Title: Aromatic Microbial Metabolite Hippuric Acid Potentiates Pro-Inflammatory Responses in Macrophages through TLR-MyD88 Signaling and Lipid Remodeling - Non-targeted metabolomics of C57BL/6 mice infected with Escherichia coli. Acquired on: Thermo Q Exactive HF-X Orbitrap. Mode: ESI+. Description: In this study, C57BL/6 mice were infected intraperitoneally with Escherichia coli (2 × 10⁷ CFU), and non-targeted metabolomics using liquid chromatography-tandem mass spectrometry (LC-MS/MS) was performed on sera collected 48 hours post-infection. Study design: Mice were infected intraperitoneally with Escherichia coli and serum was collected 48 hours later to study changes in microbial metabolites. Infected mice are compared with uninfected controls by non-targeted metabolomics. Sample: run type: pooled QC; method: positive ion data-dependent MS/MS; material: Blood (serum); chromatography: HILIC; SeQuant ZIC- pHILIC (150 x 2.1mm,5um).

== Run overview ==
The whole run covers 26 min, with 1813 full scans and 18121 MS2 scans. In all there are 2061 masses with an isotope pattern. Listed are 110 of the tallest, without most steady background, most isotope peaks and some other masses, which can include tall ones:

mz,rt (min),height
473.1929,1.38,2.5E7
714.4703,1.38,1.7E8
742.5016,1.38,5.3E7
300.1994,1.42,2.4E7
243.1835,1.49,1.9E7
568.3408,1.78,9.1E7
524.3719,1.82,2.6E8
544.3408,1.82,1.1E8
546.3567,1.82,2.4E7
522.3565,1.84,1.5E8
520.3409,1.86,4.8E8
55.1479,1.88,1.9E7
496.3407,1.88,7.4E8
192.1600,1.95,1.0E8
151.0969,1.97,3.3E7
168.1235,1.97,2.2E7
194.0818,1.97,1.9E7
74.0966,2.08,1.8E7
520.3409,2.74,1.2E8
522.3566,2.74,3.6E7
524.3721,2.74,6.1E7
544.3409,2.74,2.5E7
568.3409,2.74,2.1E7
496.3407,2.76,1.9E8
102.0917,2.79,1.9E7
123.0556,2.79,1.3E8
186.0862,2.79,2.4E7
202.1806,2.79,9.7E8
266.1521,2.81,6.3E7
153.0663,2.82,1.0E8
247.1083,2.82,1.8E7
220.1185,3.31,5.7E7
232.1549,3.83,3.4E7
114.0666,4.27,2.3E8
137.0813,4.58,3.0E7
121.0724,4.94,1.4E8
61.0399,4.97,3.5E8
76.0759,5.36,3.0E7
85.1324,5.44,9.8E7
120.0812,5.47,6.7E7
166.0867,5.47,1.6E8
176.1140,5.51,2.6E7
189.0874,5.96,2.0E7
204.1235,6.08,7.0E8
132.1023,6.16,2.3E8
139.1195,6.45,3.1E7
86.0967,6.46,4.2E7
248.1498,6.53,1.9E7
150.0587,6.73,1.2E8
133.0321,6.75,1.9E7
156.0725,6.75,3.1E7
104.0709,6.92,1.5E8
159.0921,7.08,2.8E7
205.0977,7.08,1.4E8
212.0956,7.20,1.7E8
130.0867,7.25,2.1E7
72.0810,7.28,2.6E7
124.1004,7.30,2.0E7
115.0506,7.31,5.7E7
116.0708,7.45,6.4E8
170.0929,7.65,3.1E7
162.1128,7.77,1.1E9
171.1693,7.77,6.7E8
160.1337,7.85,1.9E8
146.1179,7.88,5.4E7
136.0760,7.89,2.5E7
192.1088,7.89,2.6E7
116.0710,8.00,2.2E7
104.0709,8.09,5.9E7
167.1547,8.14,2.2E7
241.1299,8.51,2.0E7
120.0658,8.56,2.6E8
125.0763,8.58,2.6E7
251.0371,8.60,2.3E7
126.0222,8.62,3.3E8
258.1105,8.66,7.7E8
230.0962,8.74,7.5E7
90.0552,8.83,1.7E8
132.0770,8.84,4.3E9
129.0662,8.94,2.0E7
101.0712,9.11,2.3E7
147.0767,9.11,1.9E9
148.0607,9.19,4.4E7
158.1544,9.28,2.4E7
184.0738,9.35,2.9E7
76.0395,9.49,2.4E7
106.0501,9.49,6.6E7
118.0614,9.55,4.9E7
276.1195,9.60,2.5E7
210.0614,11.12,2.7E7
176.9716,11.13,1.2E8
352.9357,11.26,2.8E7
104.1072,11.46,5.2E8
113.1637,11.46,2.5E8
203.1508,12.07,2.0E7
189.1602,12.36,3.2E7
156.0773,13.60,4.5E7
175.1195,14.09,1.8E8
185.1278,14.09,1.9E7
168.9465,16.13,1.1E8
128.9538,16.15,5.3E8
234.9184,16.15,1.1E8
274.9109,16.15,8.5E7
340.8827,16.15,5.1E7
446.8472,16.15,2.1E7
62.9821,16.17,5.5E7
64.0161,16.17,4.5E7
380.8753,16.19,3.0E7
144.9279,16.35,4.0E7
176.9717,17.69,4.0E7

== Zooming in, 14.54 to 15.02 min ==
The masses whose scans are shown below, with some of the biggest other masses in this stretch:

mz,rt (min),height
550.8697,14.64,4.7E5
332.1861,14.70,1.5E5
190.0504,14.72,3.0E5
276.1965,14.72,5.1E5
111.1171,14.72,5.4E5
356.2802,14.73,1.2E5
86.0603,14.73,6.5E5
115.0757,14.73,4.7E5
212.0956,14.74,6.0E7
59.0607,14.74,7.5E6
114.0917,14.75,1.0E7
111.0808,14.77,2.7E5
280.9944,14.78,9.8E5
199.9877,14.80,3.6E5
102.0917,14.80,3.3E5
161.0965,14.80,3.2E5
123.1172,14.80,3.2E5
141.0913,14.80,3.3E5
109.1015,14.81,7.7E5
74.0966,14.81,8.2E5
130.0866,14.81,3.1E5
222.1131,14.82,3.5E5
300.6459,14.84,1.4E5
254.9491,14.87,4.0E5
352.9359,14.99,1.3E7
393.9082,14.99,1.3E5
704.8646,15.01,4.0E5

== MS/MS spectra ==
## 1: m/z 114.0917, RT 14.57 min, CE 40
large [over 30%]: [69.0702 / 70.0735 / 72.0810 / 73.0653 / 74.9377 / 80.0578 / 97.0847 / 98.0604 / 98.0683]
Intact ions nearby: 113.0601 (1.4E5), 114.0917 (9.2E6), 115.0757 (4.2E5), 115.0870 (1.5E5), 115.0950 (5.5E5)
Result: Ion formula C6H12NO+; adduct and structure open. Some main peaks are unassigned, so the spectrum may be mixed.

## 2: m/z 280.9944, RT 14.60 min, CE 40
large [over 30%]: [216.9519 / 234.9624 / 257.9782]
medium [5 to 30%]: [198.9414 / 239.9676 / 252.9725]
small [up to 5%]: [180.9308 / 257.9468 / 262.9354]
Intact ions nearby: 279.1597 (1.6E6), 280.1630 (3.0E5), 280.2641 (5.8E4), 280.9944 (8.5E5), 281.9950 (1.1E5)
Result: Reads as inorganic or metal-containing ion. (p = 0.80)

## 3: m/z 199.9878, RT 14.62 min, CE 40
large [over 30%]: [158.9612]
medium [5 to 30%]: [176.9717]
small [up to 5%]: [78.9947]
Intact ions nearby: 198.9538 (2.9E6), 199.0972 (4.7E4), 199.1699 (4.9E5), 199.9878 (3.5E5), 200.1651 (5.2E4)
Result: Ion formula probably C3H8NO5P2+. (p = 0.51).
Peak formulas, by exact mass:
- 158.9612: CH5O5P2+ (loss of C2H3N)

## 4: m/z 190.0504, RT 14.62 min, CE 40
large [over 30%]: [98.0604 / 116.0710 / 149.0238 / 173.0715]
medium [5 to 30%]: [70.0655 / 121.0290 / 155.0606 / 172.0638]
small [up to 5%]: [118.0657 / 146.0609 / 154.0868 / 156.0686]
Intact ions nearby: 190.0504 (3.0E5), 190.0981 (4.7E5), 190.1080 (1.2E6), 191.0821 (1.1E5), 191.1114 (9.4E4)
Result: Ion formula probably C10H8NO3+. A better scan would help confirm this. The spectrum may be mixed.

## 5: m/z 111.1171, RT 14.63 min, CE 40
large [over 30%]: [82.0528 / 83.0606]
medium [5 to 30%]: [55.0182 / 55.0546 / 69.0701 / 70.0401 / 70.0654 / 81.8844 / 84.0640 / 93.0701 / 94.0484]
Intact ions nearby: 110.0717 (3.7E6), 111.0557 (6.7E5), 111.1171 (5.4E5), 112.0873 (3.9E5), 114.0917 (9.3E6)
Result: Small ions: 69.0701 C5H9+, 55.0546 C4H7+. The spectrum may be mixed.

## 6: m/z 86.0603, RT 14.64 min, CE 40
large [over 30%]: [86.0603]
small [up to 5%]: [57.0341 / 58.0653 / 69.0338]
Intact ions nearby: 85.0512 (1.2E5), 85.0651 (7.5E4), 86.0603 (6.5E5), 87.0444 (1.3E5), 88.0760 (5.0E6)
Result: Ion formula C4H8NO+; adduct and structure open. A better scan would help confirm this. (p = 0.97).
Peak formulas, by exact mass:
- 57.0341: C3H5O+ (loss of CH3N)
- 58.0653: C3H8N+ (loss of CO)
- 69.0338: C4H5O+ (loss of NH3)
- 86.0603: C4H8NO+ (precursor)

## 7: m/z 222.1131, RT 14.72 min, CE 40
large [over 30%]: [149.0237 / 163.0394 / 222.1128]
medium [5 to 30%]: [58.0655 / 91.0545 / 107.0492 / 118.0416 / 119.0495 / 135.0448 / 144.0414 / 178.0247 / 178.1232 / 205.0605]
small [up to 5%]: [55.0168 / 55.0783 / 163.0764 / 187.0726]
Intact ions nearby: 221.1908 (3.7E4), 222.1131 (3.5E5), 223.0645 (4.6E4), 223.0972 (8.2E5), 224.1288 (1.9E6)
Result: Ion formula C12H16NO3+; adduct and structure open. (p = 0.99).
Peak formulas, by exact mass:
- 58.0655: C3H8N+
- 91.0545: C7H7+
- 107.0492: C7H7O+
- 118.0416: C8H6O+•
- 119.0495: C8H7O+
- 135.0448: C8H7O2+ (loss of C4H9NO)
- 149.0237: C8H5O3+ (loss of C4H11N)
- 163.0394: C9H7O3+ (loss of C3H9N)
- 163.0764: C10H11O2+ (loss of C2H5NO)
- 178.1232: C11H16NO+ (loss of CO2)
- 222.1128: C12H16NO3+ (precursor)

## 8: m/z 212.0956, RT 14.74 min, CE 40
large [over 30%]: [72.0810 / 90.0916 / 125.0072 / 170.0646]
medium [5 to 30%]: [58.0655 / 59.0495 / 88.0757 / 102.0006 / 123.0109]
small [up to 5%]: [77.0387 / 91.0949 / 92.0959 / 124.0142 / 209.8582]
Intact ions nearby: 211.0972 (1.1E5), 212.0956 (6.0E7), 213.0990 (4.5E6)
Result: Likely formula C7H17NO4S ([M+H]+, ion C7H18NO4S+). (p = 0.74). Class: Organic sulfonic acids and derivatives.
Possible structures for C7H17NO4S [M+H]+ (probability):
- C[N+](C)(CCO)CCCS(=O)(=O)[O-] 0.36
- CCN(CCO)CCCS(=O)(=O)O (in silico) 0.04
- other 0.60
Peak formulas, by exact mass:
- 58.0655: C3H8N+
- 59.0495: C3H7O+
- 72.0810: C4H10N+
- 88.0757: C4H10NO+
- 90.0916: C4H12NO+
- 102.0006: C3H4NOS+
- 123.0109: C3H7O3S+ (loss of C4H11NO)

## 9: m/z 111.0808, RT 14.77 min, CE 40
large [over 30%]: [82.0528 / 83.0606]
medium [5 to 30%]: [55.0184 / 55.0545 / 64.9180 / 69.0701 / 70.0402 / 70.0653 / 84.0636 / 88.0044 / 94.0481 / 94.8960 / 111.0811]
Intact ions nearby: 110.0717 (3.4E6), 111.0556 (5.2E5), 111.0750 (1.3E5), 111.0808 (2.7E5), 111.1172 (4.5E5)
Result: Small ions: 83.0606 C4H7N2+, 70.0653 C4H8N+, 70.0402 C2H4N3+, 69.0701 C5H9+, 55.0545 C4H7+, 55.0184 C3H3O+. The spectrum may be mixed.

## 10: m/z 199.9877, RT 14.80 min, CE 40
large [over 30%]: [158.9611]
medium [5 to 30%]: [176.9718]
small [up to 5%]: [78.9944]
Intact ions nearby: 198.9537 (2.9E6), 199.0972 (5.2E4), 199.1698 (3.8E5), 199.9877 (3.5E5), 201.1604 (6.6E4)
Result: Ion formula probably C3H8NO5P2+. (p = 0.73).
Peak formulas, by exact mass:
- 158.9611: CH5O5P2+ (loss of C2H3N)

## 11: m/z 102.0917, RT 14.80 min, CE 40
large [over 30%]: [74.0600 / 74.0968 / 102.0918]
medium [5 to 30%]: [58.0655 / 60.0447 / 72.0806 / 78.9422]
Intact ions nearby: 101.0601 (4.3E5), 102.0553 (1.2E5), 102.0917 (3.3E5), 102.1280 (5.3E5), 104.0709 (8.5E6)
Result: Ion formula C5H12NO+; adduct and structure open. Possibly formed in the source. (p = 0.94).
Peak formulas, by exact mass:
- 58.0655: C3H8N+ (loss of C2H4O)
- 60.0447: C2H6NO+ (loss of C3H6)
- 72.0806: C4H10N+ (loss of CH2O)
- 74.0600: C3H8NO+ (loss of C2H4)
- 74.0968: C4H12N+ (loss of CO)
- 102.0918: C5H12NO+ (precursor)

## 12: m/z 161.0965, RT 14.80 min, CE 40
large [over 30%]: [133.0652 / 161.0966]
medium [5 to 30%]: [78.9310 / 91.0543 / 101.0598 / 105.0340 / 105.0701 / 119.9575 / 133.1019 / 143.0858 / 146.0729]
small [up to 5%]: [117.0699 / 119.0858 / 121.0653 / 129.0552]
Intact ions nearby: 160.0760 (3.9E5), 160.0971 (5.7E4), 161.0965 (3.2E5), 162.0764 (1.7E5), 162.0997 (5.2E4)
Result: Ion formula C11H13O+; adduct and structure open. (p = 1.00).
Peak formulas, by exact mass:
- 91.0543: C7H7+ (loss of C4H6O)
- 105.0340: C7H5O+ (loss of C4H8)
- 105.0701: C8H9+ (loss of C3H4O)
- 117.0699: C9H9+ (loss of C2H4O)
- 119.0858: C9H11+ (loss of C2H2O)
- 121.0653: C8H9O+ (loss of C3H4)
- 133.0652: C9H9O+ (loss of C2H4)
- 133.1019: C10H13+ (loss of CO)
- 143.0858: C11H11+ (loss of H2O)
- 146.0729: C10H10O+•
- 161.0966: C11H13O+ (precursor)

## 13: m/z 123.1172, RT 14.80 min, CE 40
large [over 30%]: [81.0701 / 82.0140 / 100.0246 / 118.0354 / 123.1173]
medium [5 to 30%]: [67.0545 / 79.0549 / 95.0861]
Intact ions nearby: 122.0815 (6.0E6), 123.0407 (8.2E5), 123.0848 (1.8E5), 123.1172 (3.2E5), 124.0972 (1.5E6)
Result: Ion formula probably C9H15+. The spectrum may be mixed.

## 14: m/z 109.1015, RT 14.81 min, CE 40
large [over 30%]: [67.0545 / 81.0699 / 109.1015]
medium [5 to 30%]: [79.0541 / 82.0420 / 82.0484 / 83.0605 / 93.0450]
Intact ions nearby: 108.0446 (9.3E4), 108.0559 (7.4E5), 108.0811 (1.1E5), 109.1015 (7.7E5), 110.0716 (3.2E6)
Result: Ion formula C8H13+; adduct and structure open. (p = 1.00).
Peak formulas, by exact mass:
- 67.0545: C5H7+ (loss of C3H6)
- 79.0541: C6H7+ (loss of C2H6)
- 81.0699: C6H9+ (loss of C2H4)
- 109.1015: C8H13+ (precursor)

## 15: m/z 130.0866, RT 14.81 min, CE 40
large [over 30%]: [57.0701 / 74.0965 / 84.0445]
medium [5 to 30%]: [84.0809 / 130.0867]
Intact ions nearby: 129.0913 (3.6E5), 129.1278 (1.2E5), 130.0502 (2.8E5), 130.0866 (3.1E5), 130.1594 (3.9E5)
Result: Likely formula C6H11NO2 ([M+H]+, ion C6H12NO2+). (p = 0.92).
Possible structures for C6H11NO2 [M+H]+ (probability):
- Pipecolic acid, O=C(O)C1CCCCN1 0.20
- cycloleucine, NC1(C(=O)O)CCCC1 0.04
- 2-imino-3-methylpentanoic acid, CCC(C)C(=N)C(=O)O 0.04
- N-(2-methylpropyl)-2-oxoacetamide, CC(C)CNC(=O)C=O 0.03
- other 0.69
Peak formulas, by exact mass:
- 57.0701: C4H9+ (loss of C2H3NO2)
- 74.0965: C4H12N+ (loss of C2O2)
- 84.0445: C4H6NO+ (loss of C2H6O)
- 84.0809: C5H10N+ (loss of CH2O2)
- 130.0867: C6H12NO2+ (precursor)

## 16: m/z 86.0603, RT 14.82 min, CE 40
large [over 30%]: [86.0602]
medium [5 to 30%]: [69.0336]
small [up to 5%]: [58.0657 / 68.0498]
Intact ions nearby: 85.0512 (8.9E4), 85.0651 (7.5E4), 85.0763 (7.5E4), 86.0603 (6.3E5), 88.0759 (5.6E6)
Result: Tentatively 2-Pyrrolidinone, OC1=NCCC1 (C4H7NO, [M+H]+). A better scan would help confirm this. (p = 0.62).
Possible structures (probability):
- 2-Pyrrolidinone, OC1=NCCC1 as [M+H]+ 0.62
- gamma-Aminobutyric acid, NCCCC(=O)O as [M+H-H2O]+ 0.05
- other 0.33
Peak formulas, by exact mass:
- 58.0657: C3H8N+ (loss of CO)
- 68.0498: C4H6N+ (loss of H2O)
- 69.0336: C4H5O+ (loss of NH3)
- 86.0602: C4H8NO+ (precursor)

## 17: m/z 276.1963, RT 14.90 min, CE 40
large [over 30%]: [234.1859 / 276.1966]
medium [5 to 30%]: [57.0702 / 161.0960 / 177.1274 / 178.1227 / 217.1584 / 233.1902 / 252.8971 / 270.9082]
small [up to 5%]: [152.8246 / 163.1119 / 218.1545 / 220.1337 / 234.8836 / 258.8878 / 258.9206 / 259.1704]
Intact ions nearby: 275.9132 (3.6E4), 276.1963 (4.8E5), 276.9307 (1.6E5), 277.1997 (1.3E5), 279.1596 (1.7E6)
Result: Ion formula C17H26NO2+; adduct and structure open. (p = 0.93).
Possible structures for C17H25NO2 [M+H]+ (probability):
- CC(C)(C)c1cc(C2CC(=O)N2)cc(C(C)(C)C)c1O (in silico) 0.10
- 3-(3,5-ditert-butyl-2-hydroxyphenyl)prop-2-enamide, CC(C)(C)c1cc(C=CC(N)=O)c(O)c(C(C)(C)C)c1 0.03
- other 0.87
Peak formulas, by exact mass:
- 57.0702: C4H9+
- 161.0960: C11H13O+
- 177.1274: C12H17O+ (loss of C5H9NO)
- 178.1227: C11H16NO+ (loss of C6H10O)
- 217.1584: C15H21O+ (loss of C2H5NO)
- 233.1902: C16H25O+ (loss of HNCO)
- 234.1859: C15H24NO+ (loss of C2H2O)
- 276.1966: C17H26NO2+ (precursor)

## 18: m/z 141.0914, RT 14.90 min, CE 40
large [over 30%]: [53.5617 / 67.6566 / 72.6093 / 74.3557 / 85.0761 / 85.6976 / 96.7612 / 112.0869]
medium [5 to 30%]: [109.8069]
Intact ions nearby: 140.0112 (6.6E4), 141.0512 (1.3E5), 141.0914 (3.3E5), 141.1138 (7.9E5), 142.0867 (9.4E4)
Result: Likely formula C8H12O2 ([M+H]+, ion C8H13O2+). Some main peaks are unassigned, so the spectrum may be mixed. The spectrum may be mixed.

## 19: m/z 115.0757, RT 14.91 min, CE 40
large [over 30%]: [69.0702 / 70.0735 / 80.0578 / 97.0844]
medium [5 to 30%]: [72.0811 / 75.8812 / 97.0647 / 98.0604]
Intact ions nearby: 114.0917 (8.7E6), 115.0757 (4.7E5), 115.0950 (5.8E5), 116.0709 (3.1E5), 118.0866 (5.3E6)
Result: Likely formula C6H10O2 ([M+H]+, ion C6H11O2+). The spectrum may be mixed.

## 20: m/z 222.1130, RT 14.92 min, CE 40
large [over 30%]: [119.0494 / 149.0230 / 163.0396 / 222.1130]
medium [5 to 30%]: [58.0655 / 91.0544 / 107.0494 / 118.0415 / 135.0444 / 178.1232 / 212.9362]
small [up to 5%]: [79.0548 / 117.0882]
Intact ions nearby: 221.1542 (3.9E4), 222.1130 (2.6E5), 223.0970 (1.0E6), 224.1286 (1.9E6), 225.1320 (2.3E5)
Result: Ion formula C12H16NO3+; adduct and structure open. (p = 0.99).
Peak formulas, by exact mass:
- 58.0655: C3H8N+
- 79.0548: C6H7+
- 91.0544: C7H7+
- 107.0494: C7H7O+
- 118.0415: C8H6O+•
- 119.0494: C8H7O+
- 135.0444: C8H7O2+ (loss of C4H9NO)
- 149.0230: C8H5O3+ (loss of C4H11N)
- 163.0396: C9H7O3+ (loss of C3H9N)
- 178.1232: C11H16NO+ (loss of CO2)
- 222.1130: C12H16NO3+ (precursor)

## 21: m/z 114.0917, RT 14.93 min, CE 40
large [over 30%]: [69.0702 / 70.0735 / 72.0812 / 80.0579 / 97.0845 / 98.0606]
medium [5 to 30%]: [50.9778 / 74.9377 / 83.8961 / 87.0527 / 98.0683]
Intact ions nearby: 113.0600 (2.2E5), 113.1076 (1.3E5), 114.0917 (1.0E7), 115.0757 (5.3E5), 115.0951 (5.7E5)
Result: Likely formula C6H11NO ([M+H]+, ion C6H12NO+). Some main peaks are unassigned, so the spectrum may be mixed.

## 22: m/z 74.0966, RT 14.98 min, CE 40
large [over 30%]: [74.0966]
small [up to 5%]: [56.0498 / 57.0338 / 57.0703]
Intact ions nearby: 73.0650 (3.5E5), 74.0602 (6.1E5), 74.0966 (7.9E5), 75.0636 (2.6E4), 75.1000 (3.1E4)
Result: Ion formula probably C4H12N+.

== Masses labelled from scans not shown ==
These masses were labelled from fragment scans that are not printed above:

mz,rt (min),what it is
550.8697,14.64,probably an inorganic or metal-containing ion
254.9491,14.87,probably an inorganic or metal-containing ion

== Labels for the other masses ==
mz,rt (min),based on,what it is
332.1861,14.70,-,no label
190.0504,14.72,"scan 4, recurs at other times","tentatively C10H8NO3+ (the spectrum may be mixed) (perhaps background, or a peak's tail)"
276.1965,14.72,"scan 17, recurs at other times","C17H26NO2+ (perhaps background, or a peak's tail)"
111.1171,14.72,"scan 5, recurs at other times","no label (perhaps background, or a peak's tail)"
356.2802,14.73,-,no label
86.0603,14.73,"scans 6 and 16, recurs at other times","tentatively 2-Pyrrolidinone, C4H7NO [M+H]+ (perhaps background, or a peak's tail)"
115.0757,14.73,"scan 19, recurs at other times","probably C6H10O2 [M+H]+ (the spectrum may be mixed) (perhaps background, or a peak's tail)"
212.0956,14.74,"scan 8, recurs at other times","probably C7H17NO4S [M+H]+ (perhaps background, or a peak's tail)"
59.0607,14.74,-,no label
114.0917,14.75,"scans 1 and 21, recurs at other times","probably C6H11NO [M+H]+ (the spectrum may be mixed) (perhaps background, or a peak's tail)"
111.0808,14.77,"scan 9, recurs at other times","no label (perhaps background, or a peak's tail)"
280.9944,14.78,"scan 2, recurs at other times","probably an inorganic or metal-containing ion (perhaps background, or a peak's tail)"
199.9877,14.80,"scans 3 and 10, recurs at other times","tentatively C3H8NO5P2+ (perhaps background, or a peak's tail)"
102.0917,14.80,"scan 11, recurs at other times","C5H12NO+ (perhaps background, or a peak's tail)"
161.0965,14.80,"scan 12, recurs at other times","C11H13O+ (perhaps background, or a peak's tail)"
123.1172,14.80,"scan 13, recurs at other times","tentatively C9H15+ (the spectrum may be mixed) (perhaps background, or a peak's tail)"
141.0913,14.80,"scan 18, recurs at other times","probably C8H12O2 [M+H]+ (the spectrum may be mixed) (perhaps background, or a peak's tail)"
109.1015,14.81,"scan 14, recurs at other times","C8H13+ (perhaps background, or a peak's tail)"
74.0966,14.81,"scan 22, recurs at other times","tentatively C4H12N+ (perhaps background, or a peak's tail)"
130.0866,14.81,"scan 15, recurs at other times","probably C6H11NO2 [M+H]+ (perhaps background, or a peak's tail)"
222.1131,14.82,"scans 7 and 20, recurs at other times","C12H16NO3+ (perhaps background, or a peak's tail)"
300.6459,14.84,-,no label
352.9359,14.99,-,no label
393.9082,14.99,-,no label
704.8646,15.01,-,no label